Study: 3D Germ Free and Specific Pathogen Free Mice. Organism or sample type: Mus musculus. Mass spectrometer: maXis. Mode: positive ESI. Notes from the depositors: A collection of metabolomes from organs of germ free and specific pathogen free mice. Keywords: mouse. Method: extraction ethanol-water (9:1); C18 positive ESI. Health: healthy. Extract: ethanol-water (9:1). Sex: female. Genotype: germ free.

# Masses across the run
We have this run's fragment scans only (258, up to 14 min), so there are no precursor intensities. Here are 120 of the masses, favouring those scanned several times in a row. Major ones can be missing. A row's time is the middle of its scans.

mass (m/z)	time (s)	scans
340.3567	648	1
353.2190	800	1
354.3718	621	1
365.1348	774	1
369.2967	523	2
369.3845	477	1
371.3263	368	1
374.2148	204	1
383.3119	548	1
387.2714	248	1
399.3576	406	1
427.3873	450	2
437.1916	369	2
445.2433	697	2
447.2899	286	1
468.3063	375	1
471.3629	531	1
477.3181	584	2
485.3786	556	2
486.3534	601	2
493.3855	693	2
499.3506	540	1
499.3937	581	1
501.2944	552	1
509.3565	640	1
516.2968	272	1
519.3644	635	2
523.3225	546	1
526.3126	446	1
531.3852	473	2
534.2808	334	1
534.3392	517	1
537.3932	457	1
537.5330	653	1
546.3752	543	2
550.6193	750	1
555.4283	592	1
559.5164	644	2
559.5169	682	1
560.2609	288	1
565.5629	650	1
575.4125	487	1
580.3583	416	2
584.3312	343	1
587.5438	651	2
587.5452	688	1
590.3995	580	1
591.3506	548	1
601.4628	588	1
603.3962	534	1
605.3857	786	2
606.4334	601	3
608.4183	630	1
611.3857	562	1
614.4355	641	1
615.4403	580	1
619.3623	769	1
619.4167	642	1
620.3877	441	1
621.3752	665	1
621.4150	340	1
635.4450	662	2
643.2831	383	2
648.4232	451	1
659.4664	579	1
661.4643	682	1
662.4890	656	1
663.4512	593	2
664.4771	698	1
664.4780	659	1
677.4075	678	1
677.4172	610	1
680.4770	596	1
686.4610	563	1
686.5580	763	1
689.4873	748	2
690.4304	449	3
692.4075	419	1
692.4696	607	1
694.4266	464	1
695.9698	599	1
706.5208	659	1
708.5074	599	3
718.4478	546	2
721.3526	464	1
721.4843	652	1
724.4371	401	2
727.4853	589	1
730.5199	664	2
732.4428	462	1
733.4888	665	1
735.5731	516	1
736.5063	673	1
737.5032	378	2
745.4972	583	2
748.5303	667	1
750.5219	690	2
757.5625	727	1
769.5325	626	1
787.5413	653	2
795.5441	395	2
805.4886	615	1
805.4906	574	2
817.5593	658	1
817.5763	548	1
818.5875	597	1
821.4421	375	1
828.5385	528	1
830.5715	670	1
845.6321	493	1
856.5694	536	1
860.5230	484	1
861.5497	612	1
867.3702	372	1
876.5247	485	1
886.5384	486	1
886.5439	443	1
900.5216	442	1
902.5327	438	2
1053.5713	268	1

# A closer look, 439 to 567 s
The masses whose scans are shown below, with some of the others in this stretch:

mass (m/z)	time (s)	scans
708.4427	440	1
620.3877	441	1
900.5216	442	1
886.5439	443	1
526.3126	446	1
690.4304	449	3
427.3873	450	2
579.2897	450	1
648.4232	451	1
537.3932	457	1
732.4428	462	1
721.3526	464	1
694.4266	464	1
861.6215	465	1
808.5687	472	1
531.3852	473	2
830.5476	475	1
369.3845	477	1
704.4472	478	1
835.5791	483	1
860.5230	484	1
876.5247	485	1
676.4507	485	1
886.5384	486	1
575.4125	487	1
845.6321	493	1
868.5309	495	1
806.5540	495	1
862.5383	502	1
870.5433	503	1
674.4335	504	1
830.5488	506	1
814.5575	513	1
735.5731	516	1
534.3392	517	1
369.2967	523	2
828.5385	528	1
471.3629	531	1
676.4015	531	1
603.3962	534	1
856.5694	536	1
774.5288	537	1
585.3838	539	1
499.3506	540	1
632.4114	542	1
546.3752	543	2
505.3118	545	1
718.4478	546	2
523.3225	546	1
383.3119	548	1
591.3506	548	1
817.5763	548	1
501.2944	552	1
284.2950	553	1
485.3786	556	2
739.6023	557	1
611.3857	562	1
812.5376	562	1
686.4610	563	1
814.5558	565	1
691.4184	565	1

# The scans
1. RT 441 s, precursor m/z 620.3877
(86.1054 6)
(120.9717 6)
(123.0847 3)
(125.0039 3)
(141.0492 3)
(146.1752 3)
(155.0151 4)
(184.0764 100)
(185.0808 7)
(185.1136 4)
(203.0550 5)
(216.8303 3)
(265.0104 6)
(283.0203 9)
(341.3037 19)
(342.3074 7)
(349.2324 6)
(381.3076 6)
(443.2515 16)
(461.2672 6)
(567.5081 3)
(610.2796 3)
Likely formula C31H58NO9P ([M+H]+, ion C31H59NO9P+). This scan alone may not settle the call.
Peak assignments:
  184.0764 = C12H10NO+
  203.0550 = C8H11O6+
  265.0104 = C8H10O8P+
  283.0203 = C8H12O9P+
  341.3037 = C21H41O3+
  461.2672 = C23H42O7P+

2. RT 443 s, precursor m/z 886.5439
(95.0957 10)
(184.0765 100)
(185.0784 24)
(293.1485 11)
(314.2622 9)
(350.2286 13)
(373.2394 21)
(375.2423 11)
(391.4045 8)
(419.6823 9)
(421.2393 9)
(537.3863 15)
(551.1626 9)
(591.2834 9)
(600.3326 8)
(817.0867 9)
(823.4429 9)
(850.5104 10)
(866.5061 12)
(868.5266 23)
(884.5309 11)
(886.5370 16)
Ion formula probably C46H81NO13P+.
Peak assignments:
  184.0765 = C12H10NO+
  375.2423 = C22H33NO4+•
  600.3326 = C30H51NO9P+
Chance of each structure for C46H80NO13P [M+H]+:
  CCCCCC(O)C=CC1OC(O)CC(O)C1CC=CCCCC(=O)OC(COC(=O)CCCCCCCCc1oc(CCC)c(C)c1C)COP(=O)([O-])OCC[N+](C)(C)C 0.04
  CCCCCC(O)C=CC1OC(O)CC(O)C1CC=CCCCC(=O)OCC(COP(=O)([O-])OCC[N+](C)(C)C)OC(=O)CCCCCCCCc1oc(CCC)c(C)c1C 0.04
  CCCCCC(O)C=CC1C(O)CC(O)C1CC(=O)CCCCC(=O)OCC(COP(=O)([O-])OCC[N+](C)(C)C)OC(=O)CCCCCCCCc1oc(CCC)c(C)c1C 0.03
  none of these 0.89

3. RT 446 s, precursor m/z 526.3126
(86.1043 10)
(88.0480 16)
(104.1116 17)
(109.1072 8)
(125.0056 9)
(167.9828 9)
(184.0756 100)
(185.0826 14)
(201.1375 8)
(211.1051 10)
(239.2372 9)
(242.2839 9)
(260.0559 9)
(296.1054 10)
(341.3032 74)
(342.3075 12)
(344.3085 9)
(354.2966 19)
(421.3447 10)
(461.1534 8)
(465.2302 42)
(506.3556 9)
Ion formula probably C24H49NO9P+. Likely class: Glycerophospholipids.
Peak assignments:
  184.0756 = C12H10NO+
  185.0826 = C12H11NO+•
  239.2372 = C16H31O+
  242.2839 = C16H36N+
  341.3032 = C21H41O3+

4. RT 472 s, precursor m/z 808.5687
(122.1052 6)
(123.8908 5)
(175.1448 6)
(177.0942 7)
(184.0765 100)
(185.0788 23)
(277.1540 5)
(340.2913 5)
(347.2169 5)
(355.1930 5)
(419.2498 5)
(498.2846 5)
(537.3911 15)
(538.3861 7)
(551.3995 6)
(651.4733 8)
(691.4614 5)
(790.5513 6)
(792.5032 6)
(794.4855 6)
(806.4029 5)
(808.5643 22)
Likely formula C42H82NO11P ([M+H]+, ion C42H83NO11P+).
Peak assignments:
  184.0765 = C12H10NO+
  498.2846 = C22H45NO9P+
  537.3911 = C28H58O7P+
  538.3861 = C27H57NO7P+
  808.5643 = C42H83NO11P+ precursor
Chance of each structure:
  CCCCCCCCCCCCCCCC(=O)OCC(COP(=O)([O-])OCC[N+](C)(C)C)OC(=O)CCCCCCCC1OOC(CCCCCCCC)O1 as [M+H]+ 0.45
  CCCCCCCCCCCCCCCC(=O)OCC(COP(=O)(O)OCC[N+](C)(C)C)OC(=O)CCCCCCCC1OOOC1CCCCCCCC as [M]+ 0.06
  none of these 0.49

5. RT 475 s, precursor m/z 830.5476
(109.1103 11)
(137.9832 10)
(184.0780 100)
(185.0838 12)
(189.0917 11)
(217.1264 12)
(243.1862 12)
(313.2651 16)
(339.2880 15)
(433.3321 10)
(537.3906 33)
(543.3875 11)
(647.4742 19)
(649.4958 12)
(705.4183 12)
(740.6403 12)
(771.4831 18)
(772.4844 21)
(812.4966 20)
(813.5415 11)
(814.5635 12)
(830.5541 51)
Appears at about the same time as scan 4, and together they fit one molecule, C42H82NO11P, as [M+H]+ there and [M+Na]+ here. Going by this scan only: Ion formula probably C44H81NO11P+. This scan alone may not settle the call.

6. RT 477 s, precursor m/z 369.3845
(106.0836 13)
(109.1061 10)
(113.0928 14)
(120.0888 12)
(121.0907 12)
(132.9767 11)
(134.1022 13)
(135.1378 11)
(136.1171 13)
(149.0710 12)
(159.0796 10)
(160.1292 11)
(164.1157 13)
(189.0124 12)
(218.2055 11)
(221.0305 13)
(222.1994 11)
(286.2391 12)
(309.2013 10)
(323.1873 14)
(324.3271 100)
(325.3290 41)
Ion formula probably C23H49N2O+. Much of the strong signal is not assigned to this ion.

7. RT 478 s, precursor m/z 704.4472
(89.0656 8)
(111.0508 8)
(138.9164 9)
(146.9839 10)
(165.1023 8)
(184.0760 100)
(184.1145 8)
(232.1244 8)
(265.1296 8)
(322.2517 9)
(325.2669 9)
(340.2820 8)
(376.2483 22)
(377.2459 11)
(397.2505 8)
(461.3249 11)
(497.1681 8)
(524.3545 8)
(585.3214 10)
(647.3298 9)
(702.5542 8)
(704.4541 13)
Ion formula probably C36H67NO10P+. Likely class: Glycerophospholipids.
Peak assignments:
  146.9839 = C4H4O4P+
  184.0760 = C12H10NO+
  265.1296 = C11H21O7+
  376.2483 = C22H34NO4+
  397.2505 = C22H38O4P+
  461.3249 = C28H45O5+
  704.4541 = C36H67NO10P+ precursor

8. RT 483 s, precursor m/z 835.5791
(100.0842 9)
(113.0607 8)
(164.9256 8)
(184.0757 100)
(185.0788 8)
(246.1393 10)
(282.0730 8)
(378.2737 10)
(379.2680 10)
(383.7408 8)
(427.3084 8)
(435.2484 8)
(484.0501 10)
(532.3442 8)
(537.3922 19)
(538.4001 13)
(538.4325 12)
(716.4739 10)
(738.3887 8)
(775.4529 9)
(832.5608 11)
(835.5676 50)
Ion formula probably C43H84N2O11P+.
Peak assignments:
  184.0757 = C12H10NO+
  282.0730 = C9H17NO7P+
  379.2680 = C19H39O7+
  538.4001 = C31H57NO4P+
  538.4325 = C28H60NO8+

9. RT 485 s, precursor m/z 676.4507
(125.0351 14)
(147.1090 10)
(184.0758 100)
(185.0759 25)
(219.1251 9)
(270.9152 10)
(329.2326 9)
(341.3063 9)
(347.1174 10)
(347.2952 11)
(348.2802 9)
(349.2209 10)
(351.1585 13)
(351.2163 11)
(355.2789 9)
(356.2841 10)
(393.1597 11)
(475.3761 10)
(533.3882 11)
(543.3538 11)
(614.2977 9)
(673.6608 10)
Ion formula probably C35H67NO9P+. This scan alone may not settle the call.
Peak assignments:
  184.0758 = C12H10NO+
  329.2326 = C18H33O5+
  341.3063 = C21H41O3+
  347.2952 = C23H39O2+
  351.2163 = C20H31O5+
  475.3761 = C30H51O4+

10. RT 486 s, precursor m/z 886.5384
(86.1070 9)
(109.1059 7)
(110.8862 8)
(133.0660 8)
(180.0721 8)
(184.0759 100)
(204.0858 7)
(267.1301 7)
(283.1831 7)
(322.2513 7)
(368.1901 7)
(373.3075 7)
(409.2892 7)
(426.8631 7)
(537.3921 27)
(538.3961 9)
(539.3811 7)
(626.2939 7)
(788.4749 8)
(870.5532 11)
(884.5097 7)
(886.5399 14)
Ion formula probably C46H81NO13P+. This scan alone may not settle the call.
Peak assignments:
  184.0759 = C12H10NO+
  204.0858 = C8H14NO5+
  539.3811 = C27H55O10+
  626.2939 = C27H49NO13P+
  788.4749 = C40H71NO12P+
  886.5399 = C46H81NO13P+ precursor

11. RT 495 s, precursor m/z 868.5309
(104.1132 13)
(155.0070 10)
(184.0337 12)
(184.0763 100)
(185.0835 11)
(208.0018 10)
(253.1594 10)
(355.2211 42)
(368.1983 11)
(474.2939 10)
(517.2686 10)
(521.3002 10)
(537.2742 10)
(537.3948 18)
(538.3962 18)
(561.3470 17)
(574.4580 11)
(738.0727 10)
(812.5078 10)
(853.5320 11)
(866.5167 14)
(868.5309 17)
Ion formula probably C46H79NO12P+.
Peak assignments:
  184.0763 = C12H10NO+
  185.0835 = C12H11NO+•
  253.1594 = C18H21O+
  368.1983 = C19H31NO4P+
  517.2686 = C29H42O6P+
  521.3002 = C29H46O6P+
  538.3962 = C27H56NO9+
  574.4580 = C32H65NO5P+
  812.5078 = C43H75NO11P+
  868.5309 = C46H79NO12P+ precursor
Chance of each structure for C46H78NO12P [M+H]+:
  CCC=CCC=CCC=CCC=CCCCCC(=O)OCC(COP(=O)([O-])OCC[N+](C)(C)C)OC(=O)CCCC=CCC1C(O)CC(O)OC1C=CC(O)CCCCC 0.08
  CCC=CCC=CCC=CCC=CCCCCC(=O)OC(COC(=O)CCCC=CCC1C(O)CC(O)OC1C=CC(O)CCCCC)COP(=O)([O-])OCC[N+](C)(C)C 0.07
  none of these 0.85

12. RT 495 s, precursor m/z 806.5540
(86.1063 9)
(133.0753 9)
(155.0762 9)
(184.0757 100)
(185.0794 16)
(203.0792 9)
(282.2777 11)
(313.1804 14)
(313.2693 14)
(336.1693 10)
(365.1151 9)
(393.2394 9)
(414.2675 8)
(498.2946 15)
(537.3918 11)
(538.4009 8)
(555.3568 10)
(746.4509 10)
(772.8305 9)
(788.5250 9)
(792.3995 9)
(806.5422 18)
Ion formula probably C42H81NO11P+.
Peak assignments:
  184.0757 = C12H10NO+
  282.2777 = C18H36NO+
  313.1804 = C20H25O3+
  393.2394 = C19H38O6P+
  537.3918 = C28H58O7P+
  538.4009 = C31H57NO4P+

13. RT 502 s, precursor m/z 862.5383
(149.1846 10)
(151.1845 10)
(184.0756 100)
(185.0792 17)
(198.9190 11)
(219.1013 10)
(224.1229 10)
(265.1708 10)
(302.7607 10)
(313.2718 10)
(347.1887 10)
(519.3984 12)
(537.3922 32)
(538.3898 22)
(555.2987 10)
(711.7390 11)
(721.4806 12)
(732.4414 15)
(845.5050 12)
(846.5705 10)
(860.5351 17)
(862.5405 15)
Ion formula probably C44H81NO13P+. This scan alone may not settle the call.
Peak assignments:
  184.0756 = C12H10NO+
  219.1013 = C13H15O3+
  313.2718 = C19H37O3+
  519.3984 = C32H56O3P+
  537.3922 = C28H58O7P+
  538.3898 = C27H57NO7P+
  721.4806 = C41H70O8P+
  732.4414 = C37H67NO11P+

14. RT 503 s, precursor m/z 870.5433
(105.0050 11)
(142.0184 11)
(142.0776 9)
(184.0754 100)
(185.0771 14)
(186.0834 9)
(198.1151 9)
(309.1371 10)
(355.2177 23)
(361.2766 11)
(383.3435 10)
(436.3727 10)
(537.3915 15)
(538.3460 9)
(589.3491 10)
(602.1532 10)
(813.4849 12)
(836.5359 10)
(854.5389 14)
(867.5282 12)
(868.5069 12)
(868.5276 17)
Ion formula probably C46H81NO12P+. This scan alone may not settle the call.
Peak assignments:
  184.0754 = C12H10NO+
  309.1371 = C19H19NO3+•
  361.2766 = C26H35N+•
  589.3491 = C30H54O9P+

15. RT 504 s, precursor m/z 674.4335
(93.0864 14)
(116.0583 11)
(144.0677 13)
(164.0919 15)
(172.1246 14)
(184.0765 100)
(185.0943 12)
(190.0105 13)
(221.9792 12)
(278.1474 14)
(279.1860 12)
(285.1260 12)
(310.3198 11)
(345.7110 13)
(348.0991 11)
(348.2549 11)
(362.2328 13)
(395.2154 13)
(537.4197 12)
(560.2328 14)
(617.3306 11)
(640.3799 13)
Tentatively the lipid PS 29:1 (C35H66NO10P, [M+H-H2O]+). This scan alone may not settle the call.
Peak assignments:
  164.0919 = C6H14NO4+
  184.0765 = C12H10NO+
  185.0943 = C6H18O4P+
  190.0105 = C2H9NO7P+
  221.9792 = C5H5NO7P+
  348.0991 = C17H19NO5P+
  348.2549 = C21H34NO3+
  362.2328 = C21H32NO4+

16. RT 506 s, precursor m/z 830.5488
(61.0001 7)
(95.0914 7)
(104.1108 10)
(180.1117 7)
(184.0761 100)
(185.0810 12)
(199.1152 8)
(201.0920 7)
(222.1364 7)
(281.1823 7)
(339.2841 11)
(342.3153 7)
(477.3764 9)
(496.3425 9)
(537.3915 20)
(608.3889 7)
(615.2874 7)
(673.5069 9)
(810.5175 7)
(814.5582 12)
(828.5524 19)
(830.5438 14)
Ion formula probably C44H81NO11P+. This scan alone may not settle the call.
Peak assignments:
  184.0761 = C12H10NO+
  201.0920 = C13H13O2+
  342.3153 = C24H40N+
  477.3764 = C26H53O7+
  496.3425 = C24H51NO7P+
  537.3915 = C28H58O7P+
  608.3889 = C30H59NO9P+
  673.5069 = C41H69O7+

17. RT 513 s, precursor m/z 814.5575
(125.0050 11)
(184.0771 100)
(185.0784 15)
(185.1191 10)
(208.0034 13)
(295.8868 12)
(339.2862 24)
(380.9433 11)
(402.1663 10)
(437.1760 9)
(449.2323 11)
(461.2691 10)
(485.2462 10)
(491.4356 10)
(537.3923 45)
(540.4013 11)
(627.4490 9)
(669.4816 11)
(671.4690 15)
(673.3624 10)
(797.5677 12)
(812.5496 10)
Ion formula probably C44H81NO10P+.

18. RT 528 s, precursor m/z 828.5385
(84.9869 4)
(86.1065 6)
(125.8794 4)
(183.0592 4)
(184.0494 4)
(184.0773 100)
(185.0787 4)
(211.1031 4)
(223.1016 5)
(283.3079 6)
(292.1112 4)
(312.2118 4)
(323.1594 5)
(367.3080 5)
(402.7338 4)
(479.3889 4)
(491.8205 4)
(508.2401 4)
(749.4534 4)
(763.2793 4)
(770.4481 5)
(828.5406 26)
Ion formula probably C44H79NO11P+.

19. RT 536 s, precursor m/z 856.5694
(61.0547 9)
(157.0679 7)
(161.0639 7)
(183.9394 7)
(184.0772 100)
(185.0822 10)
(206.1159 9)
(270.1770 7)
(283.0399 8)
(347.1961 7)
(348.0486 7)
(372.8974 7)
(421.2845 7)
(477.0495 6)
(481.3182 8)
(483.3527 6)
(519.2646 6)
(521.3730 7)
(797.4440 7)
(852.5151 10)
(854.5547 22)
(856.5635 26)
Ion formula probably C46H83NO11P+.

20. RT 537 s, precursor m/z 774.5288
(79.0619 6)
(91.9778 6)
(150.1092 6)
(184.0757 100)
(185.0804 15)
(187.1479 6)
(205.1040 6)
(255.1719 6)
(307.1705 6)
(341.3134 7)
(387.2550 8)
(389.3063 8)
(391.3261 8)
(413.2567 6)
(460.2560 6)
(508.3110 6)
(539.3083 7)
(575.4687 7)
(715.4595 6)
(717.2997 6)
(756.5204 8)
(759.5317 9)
Tentatively the lipid PS 35:2 (C41H76NO10P, [M+H]+).
Peak assignments:
  184.0757 = C12H10NO+
  187.1479 = C14H19+
  255.1719 = C11H28O4P+
  307.1705 = C21H23O2+
  389.3063 = C25H41O3+
  575.4687 = C36H63O5+
  756.5204 = C41H75NO9P+

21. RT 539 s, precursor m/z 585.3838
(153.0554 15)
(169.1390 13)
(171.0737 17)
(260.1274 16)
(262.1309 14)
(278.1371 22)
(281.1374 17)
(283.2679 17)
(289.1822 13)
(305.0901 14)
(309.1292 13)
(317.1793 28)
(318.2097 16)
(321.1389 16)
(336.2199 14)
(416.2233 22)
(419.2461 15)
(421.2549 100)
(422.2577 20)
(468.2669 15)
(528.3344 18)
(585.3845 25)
Small ions: 153.0554 C8H9O3+.

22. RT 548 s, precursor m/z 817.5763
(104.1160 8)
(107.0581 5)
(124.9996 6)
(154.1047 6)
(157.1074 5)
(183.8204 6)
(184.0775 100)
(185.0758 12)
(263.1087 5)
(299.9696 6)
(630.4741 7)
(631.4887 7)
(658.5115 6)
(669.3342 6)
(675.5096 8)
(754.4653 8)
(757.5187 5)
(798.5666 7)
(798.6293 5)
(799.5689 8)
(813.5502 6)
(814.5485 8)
Ion formula probably C44H83NO10P+. What was isolated is the M+1 isotope of that ion.

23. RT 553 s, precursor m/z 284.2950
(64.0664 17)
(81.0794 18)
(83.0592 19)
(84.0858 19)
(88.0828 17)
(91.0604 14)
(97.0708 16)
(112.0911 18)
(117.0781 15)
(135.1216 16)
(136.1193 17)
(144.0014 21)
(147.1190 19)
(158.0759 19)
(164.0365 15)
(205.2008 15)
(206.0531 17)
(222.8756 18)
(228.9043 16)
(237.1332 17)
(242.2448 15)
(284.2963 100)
Ion formula probably C18H38NO+. Much of the strong signal is not assigned to this ion.

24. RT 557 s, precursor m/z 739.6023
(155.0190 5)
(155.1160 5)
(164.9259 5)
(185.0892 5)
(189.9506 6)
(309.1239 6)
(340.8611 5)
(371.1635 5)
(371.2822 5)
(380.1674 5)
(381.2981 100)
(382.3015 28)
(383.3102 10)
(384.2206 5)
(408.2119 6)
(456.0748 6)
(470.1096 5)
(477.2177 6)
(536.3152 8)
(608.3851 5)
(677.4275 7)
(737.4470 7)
Composition C42H84NaO8+; not identified further. This scan alone may not settle the call.

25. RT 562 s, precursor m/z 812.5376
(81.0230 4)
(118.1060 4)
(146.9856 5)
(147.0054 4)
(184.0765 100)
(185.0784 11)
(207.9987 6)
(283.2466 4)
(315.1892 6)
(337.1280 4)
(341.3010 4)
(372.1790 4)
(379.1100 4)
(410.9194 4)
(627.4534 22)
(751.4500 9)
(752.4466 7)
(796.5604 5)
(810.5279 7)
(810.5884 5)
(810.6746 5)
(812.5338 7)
Ion formula probably C44H79NO10P+. This scan alone may not settle the call.
Peak assignments:
  184.0765 = C12H10NO+
  337.1280 = C17H21O7+

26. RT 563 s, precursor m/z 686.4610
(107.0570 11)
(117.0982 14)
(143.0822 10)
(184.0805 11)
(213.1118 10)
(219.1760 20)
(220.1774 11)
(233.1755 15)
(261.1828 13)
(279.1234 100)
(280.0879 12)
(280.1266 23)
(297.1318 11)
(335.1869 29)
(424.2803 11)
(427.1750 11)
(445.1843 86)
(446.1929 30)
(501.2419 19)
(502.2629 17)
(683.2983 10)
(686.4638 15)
Likely formula C40H60O8 ([M+NH4]+, ion C40H64NO8+). Likely class: Benzene and substituted derivatives. This scan alone may not settle the call.
Peak assignments:
  184.0805 = C5H14NO6+
  213.1118 = C11H17O4+
  233.1755 = C12H25O4+
  279.1234 = C15H19O5+
  280.0879 = C21H12O+•
  297.1318 = C15H21O6+
  335.1869 = C19H27O5+
  424.2803 = C24H40O6+•
  445.1843 = C24H29O8+
  446.1929 = C24H30O8+•
  686.4638 = C40H64NO8+ precursor

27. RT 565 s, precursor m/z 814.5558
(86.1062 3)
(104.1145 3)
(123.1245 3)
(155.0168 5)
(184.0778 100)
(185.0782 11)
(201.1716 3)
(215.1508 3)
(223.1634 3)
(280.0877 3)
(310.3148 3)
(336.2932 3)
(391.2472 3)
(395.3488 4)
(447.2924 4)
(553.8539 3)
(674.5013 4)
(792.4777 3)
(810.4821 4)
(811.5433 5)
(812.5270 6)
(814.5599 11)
Ion formula probably C44H81NO10P+. Much of the strong signal is not assigned to this ion.

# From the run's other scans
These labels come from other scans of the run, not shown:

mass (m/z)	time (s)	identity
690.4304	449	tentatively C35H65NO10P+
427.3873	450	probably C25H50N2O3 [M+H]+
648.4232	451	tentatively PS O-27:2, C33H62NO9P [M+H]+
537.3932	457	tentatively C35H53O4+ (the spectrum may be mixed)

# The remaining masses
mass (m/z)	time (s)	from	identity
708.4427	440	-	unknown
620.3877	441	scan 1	probably C31H58NO9P [M+H]+
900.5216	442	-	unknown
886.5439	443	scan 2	tentatively C46H81NO13P+
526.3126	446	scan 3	tentatively C24H49NO9P+
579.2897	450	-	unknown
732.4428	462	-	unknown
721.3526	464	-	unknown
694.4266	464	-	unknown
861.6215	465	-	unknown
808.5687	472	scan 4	probably C42H82NO11P [M+H]+
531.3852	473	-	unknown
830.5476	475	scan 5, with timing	tentatively C44H81NO11P+, though it may just be [M+Na]+ of the molecule that gives 808.5687 (C42H82NO11P)
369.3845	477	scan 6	tentatively C23H49N2O+ (the spectrum may be mixed)
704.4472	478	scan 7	tentatively C36H67NO10P+
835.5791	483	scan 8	tentatively C43H84N2O11P+
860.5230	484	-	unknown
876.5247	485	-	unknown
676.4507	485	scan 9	tentatively C35H67NO9P+
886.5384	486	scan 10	tentatively C46H81NO13P+
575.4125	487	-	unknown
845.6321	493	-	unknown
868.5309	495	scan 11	tentatively C46H79NO12P+
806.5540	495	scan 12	tentatively C42H81NO11P+
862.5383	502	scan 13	tentatively C44H81NO13P+
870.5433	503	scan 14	tentatively C46H81NO12P+
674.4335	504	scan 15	tentatively PS 29:1, C35H66NO10P [M+H-H2O]+
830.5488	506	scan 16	tentatively C44H81NO11P+
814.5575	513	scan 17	tentatively C44H81NO10P+
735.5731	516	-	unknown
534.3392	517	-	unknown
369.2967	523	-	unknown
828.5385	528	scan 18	tentatively C44H79NO11P+
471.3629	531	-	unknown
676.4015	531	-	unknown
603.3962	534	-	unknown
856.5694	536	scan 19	tentatively C46H83NO11P+
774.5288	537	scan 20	tentatively PS 35:2, C41H76NO10P [M+H]+
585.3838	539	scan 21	unknown
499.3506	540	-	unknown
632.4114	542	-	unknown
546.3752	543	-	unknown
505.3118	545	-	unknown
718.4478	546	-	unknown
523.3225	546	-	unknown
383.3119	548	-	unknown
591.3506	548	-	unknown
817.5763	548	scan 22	perhaps an isotope peak of C44H83NO10P+
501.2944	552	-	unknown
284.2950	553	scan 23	tentatively C18H38NO+ (the spectrum may be mixed)
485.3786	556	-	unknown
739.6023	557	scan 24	probably C42H84NaO8+
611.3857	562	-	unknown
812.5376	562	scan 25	tentatively C44H79NO10P+
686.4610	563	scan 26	probably C40H60O8 [M+NH4]+
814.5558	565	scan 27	tentatively C44H81NO10P+ (the spectrum may be mixed)
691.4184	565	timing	probably [M+Na]+ of the molecule that gives 686.4610 (C40H60O8)

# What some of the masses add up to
- At 563 s, 2 masses probably come from one molecule, C40H60O8: 686.4610 [M+NH4]+ and 691.4184 [M+Na]+.